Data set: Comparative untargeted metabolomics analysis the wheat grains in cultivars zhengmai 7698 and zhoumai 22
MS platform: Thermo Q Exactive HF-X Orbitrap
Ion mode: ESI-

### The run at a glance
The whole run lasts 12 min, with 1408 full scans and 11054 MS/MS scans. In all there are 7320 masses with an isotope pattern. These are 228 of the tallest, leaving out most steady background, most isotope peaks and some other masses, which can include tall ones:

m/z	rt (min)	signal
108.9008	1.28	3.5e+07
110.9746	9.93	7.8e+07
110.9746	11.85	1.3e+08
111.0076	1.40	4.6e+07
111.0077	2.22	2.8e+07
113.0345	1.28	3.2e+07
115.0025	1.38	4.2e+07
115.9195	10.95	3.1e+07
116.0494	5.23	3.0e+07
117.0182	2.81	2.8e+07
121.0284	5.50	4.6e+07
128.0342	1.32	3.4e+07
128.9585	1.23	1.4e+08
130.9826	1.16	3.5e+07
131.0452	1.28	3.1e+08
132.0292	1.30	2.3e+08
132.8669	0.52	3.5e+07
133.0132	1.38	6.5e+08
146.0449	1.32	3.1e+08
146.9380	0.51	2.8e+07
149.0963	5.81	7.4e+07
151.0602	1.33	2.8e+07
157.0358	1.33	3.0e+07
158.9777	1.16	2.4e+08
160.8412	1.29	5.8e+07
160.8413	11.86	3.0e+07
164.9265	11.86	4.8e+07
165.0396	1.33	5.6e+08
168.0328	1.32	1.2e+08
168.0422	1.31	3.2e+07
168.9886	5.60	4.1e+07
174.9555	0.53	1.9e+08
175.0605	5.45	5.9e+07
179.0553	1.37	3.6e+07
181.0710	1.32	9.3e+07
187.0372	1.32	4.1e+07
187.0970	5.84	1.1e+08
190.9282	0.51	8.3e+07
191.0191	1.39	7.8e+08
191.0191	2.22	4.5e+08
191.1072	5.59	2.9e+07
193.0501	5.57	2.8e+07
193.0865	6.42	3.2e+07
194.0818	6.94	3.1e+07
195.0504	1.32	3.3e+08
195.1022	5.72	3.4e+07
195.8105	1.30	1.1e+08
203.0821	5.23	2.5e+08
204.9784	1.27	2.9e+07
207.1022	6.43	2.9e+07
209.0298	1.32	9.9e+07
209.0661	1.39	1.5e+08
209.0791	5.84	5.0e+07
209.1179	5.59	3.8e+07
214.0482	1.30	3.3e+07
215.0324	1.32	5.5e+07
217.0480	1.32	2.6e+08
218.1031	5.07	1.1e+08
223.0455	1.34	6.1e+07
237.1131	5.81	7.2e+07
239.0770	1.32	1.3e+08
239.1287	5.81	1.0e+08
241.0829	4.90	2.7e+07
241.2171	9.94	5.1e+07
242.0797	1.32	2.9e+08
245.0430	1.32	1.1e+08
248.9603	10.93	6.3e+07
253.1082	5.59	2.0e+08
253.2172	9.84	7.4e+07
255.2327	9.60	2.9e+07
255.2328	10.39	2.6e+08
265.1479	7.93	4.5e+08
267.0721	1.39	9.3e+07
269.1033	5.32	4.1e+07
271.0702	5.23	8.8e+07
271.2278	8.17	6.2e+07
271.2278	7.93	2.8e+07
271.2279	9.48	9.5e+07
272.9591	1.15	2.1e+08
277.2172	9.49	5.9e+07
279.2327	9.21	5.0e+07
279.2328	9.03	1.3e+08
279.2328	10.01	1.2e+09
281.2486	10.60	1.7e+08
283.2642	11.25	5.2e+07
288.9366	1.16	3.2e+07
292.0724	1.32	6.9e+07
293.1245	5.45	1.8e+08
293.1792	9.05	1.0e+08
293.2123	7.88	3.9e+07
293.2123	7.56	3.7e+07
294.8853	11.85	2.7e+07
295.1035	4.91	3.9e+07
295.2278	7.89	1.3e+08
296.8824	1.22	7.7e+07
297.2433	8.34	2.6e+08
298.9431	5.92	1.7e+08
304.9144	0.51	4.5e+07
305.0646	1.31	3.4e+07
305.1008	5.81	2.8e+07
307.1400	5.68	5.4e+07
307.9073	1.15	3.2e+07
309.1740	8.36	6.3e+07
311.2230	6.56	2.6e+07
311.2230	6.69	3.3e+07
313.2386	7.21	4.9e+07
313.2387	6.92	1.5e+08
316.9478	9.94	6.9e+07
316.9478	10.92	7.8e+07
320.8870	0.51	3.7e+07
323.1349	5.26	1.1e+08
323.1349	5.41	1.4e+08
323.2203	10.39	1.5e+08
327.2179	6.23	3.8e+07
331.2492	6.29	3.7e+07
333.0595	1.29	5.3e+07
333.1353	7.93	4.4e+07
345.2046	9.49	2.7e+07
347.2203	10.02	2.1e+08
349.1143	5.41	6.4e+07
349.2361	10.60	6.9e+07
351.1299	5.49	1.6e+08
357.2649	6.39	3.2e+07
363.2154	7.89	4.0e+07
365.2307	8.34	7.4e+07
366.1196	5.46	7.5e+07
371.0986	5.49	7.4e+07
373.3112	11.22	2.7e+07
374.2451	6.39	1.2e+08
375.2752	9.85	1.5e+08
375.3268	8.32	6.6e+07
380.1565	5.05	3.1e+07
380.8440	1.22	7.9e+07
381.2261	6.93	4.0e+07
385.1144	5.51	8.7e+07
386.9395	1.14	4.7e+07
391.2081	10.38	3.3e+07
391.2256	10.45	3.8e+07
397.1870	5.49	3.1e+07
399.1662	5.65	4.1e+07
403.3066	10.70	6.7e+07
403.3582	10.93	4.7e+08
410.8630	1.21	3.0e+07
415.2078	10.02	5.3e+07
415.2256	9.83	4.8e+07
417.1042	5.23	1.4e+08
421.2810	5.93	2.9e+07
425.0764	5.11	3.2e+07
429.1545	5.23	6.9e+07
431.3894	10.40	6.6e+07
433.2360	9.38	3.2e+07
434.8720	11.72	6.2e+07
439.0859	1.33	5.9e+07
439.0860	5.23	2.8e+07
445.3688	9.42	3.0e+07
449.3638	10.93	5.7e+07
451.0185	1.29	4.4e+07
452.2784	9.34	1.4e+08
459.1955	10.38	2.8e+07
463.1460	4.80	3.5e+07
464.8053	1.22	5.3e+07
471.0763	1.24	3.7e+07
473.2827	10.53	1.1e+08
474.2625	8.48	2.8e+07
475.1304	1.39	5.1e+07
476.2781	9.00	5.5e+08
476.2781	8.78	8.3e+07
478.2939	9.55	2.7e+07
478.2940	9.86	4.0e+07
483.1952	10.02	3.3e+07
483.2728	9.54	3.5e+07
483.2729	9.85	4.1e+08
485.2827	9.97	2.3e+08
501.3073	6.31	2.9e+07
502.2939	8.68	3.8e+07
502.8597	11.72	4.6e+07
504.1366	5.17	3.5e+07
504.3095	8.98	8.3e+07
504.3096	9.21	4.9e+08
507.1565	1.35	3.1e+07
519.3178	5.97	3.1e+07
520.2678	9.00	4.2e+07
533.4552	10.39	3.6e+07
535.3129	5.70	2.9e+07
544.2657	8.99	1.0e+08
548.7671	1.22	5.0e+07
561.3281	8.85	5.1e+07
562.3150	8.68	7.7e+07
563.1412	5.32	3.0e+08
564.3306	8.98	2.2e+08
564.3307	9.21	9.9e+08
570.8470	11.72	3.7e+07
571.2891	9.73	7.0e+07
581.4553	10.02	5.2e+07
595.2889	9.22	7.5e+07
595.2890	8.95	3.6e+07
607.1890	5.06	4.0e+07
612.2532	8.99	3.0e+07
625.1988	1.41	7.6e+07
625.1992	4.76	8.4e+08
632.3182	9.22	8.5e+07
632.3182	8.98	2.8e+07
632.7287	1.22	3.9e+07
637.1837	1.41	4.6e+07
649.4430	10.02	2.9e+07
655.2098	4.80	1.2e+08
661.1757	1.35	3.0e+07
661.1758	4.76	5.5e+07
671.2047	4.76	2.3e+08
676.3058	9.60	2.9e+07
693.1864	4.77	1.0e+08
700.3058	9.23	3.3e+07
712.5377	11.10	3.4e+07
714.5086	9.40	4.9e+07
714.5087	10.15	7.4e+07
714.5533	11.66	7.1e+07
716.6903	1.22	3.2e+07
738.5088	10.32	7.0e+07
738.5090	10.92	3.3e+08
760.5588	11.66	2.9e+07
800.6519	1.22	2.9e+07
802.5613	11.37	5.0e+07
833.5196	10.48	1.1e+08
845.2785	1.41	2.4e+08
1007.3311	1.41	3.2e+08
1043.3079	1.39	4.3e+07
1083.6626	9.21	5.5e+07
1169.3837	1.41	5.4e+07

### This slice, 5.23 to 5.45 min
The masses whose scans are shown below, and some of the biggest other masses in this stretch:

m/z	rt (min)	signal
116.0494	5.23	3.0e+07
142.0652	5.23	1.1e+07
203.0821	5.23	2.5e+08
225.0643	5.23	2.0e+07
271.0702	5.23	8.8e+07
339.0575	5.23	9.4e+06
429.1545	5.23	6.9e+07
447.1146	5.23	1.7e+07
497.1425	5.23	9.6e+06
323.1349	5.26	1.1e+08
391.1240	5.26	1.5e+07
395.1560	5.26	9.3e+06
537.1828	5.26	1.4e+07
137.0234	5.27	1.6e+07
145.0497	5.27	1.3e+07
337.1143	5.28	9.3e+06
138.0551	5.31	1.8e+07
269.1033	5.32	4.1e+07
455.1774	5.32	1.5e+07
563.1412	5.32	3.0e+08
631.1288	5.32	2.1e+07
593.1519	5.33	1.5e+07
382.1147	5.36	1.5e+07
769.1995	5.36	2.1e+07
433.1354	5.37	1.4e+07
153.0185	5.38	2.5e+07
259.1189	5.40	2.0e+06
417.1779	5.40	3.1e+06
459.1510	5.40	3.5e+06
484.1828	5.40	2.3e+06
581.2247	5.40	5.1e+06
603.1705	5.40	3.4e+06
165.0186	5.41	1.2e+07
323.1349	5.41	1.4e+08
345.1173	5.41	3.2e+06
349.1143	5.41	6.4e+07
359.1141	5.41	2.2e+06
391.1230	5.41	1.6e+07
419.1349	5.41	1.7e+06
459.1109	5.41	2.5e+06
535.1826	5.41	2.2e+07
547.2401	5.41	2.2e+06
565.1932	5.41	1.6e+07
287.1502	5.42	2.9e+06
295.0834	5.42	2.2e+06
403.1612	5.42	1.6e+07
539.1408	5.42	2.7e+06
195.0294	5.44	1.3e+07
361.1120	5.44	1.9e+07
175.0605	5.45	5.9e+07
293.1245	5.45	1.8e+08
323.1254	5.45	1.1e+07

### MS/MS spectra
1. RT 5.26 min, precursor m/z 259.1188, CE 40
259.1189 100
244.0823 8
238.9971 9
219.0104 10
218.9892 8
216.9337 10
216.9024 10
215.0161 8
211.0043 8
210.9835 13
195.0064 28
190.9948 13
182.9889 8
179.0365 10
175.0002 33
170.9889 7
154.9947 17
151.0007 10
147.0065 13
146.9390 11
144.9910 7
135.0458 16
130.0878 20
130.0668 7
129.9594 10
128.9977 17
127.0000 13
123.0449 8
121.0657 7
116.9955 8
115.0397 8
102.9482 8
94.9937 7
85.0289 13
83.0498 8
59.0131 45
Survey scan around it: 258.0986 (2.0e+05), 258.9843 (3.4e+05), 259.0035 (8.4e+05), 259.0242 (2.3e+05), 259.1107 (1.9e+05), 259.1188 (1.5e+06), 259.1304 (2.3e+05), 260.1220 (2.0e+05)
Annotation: Unassigned. The spectrum may be mixed.

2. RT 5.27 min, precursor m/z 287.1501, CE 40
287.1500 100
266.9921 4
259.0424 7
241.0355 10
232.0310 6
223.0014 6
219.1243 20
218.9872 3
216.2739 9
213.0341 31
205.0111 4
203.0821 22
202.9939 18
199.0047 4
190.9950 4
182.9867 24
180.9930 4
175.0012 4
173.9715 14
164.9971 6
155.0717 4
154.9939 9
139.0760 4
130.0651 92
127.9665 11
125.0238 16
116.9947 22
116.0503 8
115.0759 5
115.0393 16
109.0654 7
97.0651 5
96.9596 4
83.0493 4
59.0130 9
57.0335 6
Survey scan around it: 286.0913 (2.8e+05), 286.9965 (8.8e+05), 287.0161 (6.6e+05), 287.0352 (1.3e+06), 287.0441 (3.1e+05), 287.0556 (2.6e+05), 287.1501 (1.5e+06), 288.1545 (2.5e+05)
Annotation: Unknown. The spectrum may be mixed.

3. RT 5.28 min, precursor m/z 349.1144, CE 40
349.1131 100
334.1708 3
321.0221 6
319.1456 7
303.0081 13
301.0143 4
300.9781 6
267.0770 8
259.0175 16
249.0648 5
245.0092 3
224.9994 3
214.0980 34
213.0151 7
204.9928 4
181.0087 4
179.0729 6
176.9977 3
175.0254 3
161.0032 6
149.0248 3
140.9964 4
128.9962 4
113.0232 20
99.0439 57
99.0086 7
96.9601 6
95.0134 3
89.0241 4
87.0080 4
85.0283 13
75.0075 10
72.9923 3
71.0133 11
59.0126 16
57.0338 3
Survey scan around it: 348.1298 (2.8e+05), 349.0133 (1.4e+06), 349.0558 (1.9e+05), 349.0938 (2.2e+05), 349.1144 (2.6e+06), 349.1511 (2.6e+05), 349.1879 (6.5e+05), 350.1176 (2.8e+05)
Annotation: Likely formula C14H22O10 ([M-H]-, ion C14H21O10-). The spectrum may be mixed.
Assigned peaks: 57.0338 = C3H5O- | 59.0126 = C2H3O2- | 71.0133 = C3H3O2- | 72.9923 = C2HO3- | 75.0075 = C2H3O3- | 85.0283 = C4H5O2- | 87.0080 = C3H3O3- | 89.0241 = C3H5O3- | 95.0134 = C5H3O2- | 99.0086 = C4H3O3- | 99.0439 = C5H7O2- | 113.0232 = C5H5O3- | 349.1131 = C14H21O10- (precursor)

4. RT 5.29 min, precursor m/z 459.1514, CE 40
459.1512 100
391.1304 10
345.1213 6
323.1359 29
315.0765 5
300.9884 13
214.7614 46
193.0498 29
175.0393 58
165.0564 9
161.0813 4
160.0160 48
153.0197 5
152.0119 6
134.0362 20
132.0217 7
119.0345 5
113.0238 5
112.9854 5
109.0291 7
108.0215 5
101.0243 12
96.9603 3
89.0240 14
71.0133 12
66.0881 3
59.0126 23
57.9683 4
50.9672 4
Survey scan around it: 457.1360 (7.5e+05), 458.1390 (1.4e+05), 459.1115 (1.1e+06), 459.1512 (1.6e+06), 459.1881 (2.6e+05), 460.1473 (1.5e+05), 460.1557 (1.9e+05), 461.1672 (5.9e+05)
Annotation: Not annotated.

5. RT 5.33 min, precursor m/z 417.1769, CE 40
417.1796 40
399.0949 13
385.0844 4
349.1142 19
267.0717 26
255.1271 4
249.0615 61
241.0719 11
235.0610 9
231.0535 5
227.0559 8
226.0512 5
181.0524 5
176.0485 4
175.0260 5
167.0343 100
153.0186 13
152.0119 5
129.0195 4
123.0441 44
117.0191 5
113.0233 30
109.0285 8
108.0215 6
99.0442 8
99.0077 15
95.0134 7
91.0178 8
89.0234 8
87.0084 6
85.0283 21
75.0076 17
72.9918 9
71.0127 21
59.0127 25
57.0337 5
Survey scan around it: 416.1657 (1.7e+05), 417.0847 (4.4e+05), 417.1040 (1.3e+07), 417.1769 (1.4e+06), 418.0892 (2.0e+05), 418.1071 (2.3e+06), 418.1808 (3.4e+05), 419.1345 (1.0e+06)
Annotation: Best ion formula, uncertain: C19H29O10-. Another ion of the same compound would help confirm this. The spectrum may be mixed.
Assigned peaks: 57.0337 = C3H5O- | 59.0127 = C2H3O2- | 71.0127 = C3H3O2- | 72.9918 = C2HO3- | 75.0076 = C2H3O3- | 85.0283 = C4H5O2- | 87.0084 = C3H3O3- | 89.0234 = C3H5O3- | 95.0134 = C5H3O2- | 99.0077 = C4H3O3- | 99.0442 = C5H7O2- | 109.0285 = C6H5O2- | 113.0233 = C5H5O3- | 117.0191 = C4H5O4- | 123.0441 = C7H7O2- | 153.0186 = C7H5O4- | 167.0343 = C8H7O4-

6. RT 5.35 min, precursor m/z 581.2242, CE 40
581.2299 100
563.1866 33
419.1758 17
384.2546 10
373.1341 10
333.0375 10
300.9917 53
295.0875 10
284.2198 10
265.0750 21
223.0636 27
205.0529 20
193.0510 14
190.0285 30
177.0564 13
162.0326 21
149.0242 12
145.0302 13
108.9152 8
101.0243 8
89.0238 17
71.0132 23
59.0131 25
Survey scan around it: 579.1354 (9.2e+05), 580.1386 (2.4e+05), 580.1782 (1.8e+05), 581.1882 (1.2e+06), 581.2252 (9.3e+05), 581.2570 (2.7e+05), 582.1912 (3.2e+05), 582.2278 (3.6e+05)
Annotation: Not annotated. The spectrum may be mixed.

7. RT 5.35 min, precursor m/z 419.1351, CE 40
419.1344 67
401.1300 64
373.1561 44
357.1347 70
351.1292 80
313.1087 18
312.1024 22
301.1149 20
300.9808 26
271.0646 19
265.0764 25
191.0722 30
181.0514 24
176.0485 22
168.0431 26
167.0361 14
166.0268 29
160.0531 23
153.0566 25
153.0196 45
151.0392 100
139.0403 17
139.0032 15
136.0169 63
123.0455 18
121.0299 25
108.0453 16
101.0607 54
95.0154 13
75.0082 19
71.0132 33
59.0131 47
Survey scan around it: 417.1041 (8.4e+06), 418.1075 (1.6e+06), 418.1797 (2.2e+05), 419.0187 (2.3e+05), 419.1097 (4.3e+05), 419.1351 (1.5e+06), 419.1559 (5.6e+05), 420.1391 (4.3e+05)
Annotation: Unknown. The spectrum may be mixed.

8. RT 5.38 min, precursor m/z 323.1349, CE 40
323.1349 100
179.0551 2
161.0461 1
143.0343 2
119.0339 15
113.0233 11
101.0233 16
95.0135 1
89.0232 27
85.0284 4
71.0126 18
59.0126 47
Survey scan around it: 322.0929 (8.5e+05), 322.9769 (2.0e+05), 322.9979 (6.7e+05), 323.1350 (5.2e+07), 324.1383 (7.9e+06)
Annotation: No annotation.

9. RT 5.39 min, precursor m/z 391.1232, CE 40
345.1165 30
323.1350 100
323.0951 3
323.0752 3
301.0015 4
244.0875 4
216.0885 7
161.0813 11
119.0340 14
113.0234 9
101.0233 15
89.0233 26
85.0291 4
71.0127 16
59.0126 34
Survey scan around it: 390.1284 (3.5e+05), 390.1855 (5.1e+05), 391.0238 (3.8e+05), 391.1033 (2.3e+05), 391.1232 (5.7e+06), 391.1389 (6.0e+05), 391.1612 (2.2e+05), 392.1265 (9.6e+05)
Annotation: Best ion formula, uncertain: C14H24NaO11-. Another ion of the same compound would help confirm this.

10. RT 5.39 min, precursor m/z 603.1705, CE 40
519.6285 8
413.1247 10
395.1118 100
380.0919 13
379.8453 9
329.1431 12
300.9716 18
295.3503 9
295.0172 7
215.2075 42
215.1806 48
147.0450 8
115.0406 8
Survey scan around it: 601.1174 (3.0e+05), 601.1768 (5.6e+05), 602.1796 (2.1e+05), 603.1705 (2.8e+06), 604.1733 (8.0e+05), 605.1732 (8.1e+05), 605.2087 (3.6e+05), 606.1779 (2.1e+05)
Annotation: Likely formula C27H34O14 ([M+Na-2H]-, ion C27H32NaO14-). Another ion of the same compound would help confirm this.
Assigned peaks: 147.0450 = C9H7O2- | 329.1431 = C12H25O10- | 395.1118 = C22H19O7-

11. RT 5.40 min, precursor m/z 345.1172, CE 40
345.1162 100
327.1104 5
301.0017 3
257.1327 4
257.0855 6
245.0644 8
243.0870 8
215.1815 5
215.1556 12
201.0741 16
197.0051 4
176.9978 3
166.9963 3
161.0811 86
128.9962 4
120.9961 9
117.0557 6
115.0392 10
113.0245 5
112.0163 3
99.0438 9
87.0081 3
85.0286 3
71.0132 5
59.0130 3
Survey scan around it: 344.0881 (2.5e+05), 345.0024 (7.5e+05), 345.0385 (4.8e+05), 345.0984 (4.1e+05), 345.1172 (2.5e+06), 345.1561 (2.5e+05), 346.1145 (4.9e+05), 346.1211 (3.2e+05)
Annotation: Composition C13H22NaO9-; not identified further. Another ion of the same compound would help confirm this.
Assigned peaks: 71.0132 = C3H3O2- | 99.0438 = C5H7O2- | 113.0245 = C5H5O3- | 115.0392 = C5H7O3- | 117.0557 = C5H9O3- | 161.0811 = C7H13O4- | 197.0051 = C6H6NaO6- | 245.0644 = C10H13O7- | 257.0855 = C8H17O9- loss of C5H5Na | 345.1162 = C13H22NaO9- (precursor)

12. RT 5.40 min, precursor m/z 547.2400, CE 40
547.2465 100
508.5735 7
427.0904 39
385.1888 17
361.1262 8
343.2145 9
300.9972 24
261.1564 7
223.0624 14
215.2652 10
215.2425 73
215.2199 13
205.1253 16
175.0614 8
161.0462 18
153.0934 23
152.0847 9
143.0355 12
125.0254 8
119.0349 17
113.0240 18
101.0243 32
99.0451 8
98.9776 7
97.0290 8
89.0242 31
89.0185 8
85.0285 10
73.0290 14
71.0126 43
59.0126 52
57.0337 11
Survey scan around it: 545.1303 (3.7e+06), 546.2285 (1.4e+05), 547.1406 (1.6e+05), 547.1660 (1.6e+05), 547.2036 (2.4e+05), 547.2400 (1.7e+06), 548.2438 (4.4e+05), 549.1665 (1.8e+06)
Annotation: Not annotated.

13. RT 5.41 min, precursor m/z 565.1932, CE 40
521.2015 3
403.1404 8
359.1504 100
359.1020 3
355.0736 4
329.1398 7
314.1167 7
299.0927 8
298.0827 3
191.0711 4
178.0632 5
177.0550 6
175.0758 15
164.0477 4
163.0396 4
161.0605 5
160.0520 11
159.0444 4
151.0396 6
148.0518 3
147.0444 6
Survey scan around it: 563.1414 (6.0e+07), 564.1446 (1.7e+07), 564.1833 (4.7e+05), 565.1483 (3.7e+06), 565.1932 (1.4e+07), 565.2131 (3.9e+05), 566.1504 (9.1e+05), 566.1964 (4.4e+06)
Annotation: Best ion formula, uncertain: C27H33O13-. Another ion of the same compound would help confirm this.

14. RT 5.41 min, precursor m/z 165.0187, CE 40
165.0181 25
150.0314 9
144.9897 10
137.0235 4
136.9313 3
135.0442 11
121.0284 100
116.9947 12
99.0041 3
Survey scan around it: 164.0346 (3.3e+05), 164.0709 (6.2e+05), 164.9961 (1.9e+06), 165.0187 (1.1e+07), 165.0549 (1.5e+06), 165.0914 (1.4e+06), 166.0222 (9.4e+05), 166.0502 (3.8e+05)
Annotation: Likely formula C8H6O4 ([M-H]-, ion C8H5O4-).
Structure candidates for C8H6O4 [M-H]-, most likely first: 0.27 Terephthalic acid, O=C(O)c1ccc(C(=O)O)cc1 | 0.73 other
Assigned peaks: 121.0284 = C7H5O2- loss of CO2 | 165.0181 = C8H5O4- (precursor)

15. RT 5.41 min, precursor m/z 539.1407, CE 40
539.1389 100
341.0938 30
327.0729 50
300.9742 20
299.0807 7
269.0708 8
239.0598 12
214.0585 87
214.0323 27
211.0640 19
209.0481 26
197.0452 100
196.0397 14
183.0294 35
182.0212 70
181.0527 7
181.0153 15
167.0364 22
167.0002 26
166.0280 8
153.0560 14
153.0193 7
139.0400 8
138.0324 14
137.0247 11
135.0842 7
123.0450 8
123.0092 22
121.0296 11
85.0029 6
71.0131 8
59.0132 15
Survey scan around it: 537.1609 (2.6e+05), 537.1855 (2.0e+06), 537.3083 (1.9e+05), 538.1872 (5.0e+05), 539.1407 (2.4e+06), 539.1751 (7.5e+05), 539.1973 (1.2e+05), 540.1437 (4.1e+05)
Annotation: No annotation.

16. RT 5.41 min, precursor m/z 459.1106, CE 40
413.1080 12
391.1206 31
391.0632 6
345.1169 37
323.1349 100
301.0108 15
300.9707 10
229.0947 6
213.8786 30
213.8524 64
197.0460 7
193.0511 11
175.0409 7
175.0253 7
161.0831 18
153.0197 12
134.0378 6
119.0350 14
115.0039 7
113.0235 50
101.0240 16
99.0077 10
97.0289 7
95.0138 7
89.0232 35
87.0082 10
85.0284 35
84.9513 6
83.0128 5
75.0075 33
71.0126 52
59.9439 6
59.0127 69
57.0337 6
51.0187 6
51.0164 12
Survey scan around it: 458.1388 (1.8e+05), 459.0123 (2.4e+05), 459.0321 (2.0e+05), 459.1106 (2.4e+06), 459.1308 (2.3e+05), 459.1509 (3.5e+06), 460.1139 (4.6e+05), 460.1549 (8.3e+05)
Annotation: Unknown. The spectrum may be mixed.

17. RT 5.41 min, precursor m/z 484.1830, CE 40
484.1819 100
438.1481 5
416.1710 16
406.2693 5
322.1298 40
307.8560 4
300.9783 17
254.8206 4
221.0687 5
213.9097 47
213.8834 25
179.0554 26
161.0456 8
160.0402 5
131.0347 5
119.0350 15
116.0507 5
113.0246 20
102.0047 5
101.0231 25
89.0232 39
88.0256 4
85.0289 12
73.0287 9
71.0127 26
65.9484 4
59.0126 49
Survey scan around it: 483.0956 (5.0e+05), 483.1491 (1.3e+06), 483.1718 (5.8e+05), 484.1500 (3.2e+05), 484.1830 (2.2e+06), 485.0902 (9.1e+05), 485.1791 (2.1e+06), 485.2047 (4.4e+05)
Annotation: Not annotated.

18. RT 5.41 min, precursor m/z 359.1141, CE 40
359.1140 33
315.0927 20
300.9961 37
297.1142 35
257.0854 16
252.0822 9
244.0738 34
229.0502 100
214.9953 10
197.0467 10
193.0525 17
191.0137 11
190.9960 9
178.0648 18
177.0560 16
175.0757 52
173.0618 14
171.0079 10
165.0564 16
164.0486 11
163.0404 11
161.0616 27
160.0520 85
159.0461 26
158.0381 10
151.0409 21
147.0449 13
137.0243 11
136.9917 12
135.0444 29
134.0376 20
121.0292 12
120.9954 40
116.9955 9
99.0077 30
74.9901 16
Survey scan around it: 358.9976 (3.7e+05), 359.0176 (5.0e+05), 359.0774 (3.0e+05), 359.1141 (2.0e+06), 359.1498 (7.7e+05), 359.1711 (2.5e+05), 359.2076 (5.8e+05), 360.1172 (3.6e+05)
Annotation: Best ion formula, uncertain: C19H19O7-. Another ion of the same compound would help confirm this. The spectrum may be mixed.

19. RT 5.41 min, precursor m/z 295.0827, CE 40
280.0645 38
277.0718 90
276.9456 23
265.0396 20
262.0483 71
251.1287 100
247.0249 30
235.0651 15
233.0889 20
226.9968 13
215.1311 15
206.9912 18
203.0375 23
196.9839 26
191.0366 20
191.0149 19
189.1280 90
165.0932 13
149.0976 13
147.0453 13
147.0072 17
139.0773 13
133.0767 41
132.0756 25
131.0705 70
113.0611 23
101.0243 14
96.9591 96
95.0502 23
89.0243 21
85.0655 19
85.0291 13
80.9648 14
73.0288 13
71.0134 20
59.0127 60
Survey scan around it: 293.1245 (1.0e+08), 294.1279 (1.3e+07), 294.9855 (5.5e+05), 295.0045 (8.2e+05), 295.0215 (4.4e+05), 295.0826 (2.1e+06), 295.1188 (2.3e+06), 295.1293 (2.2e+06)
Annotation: Unassigned. The spectrum may be mixed.

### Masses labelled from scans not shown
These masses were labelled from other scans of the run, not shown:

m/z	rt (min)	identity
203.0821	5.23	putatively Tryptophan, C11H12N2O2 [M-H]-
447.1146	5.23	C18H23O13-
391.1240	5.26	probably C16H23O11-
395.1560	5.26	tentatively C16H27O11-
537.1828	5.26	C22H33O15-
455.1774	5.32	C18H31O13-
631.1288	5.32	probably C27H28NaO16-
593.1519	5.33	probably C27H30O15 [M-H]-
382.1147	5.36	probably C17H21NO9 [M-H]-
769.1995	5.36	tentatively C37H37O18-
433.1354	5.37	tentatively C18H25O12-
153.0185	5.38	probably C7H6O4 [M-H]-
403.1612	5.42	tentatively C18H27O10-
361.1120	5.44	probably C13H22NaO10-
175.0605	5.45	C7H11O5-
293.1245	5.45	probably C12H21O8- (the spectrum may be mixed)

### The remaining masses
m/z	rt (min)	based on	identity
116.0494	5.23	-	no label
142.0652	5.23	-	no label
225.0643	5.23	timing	probably [M+Na-2H]- of the molecule that gives 203.0821 (putatively Tryptophan)
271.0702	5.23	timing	probably [M-H+HCOONa]- of the molecule that gives 203.0821 (putatively Tryptophan)
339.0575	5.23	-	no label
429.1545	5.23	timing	probably [2M+Na-2H]- of the molecule that gives 203.0821 (putatively Tryptophan)
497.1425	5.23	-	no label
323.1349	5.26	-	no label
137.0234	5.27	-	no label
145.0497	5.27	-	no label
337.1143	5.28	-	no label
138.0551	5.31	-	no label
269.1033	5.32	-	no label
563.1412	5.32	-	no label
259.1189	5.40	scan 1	no label
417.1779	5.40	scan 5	tentatively C19H29O10- (the spectrum may be mixed)
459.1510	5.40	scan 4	no label
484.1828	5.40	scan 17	no label
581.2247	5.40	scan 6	no label
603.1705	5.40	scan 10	probably C27H34O14 [M+Na-2H]-
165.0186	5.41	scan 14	probably C8H6O4 [M-H]-
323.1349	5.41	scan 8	no label
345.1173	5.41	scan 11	probably C13H22NaO9-
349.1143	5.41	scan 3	probably C14H22O10 [M-H]- (the spectrum may be mixed)
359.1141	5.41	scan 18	tentatively C19H19O7- (the spectrum may be mixed)
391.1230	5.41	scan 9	tentatively C14H24NaO11-
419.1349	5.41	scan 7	no label
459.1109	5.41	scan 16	no label
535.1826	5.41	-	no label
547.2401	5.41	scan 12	no label
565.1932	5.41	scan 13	tentatively C27H33O13-
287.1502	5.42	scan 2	no label
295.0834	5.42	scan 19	no label
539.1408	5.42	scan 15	no label
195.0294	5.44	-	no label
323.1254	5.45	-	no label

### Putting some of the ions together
- At 5.23 min, 4 masses probably come from one molecule, putatively Tryptophan (C11H12N2O2): 203.0821 [M-H]-, 225.0643 [M+Na-2H]-, 271.0702 [M-H+HCOONa]- and 429.1545 [2M+Na-2H]-.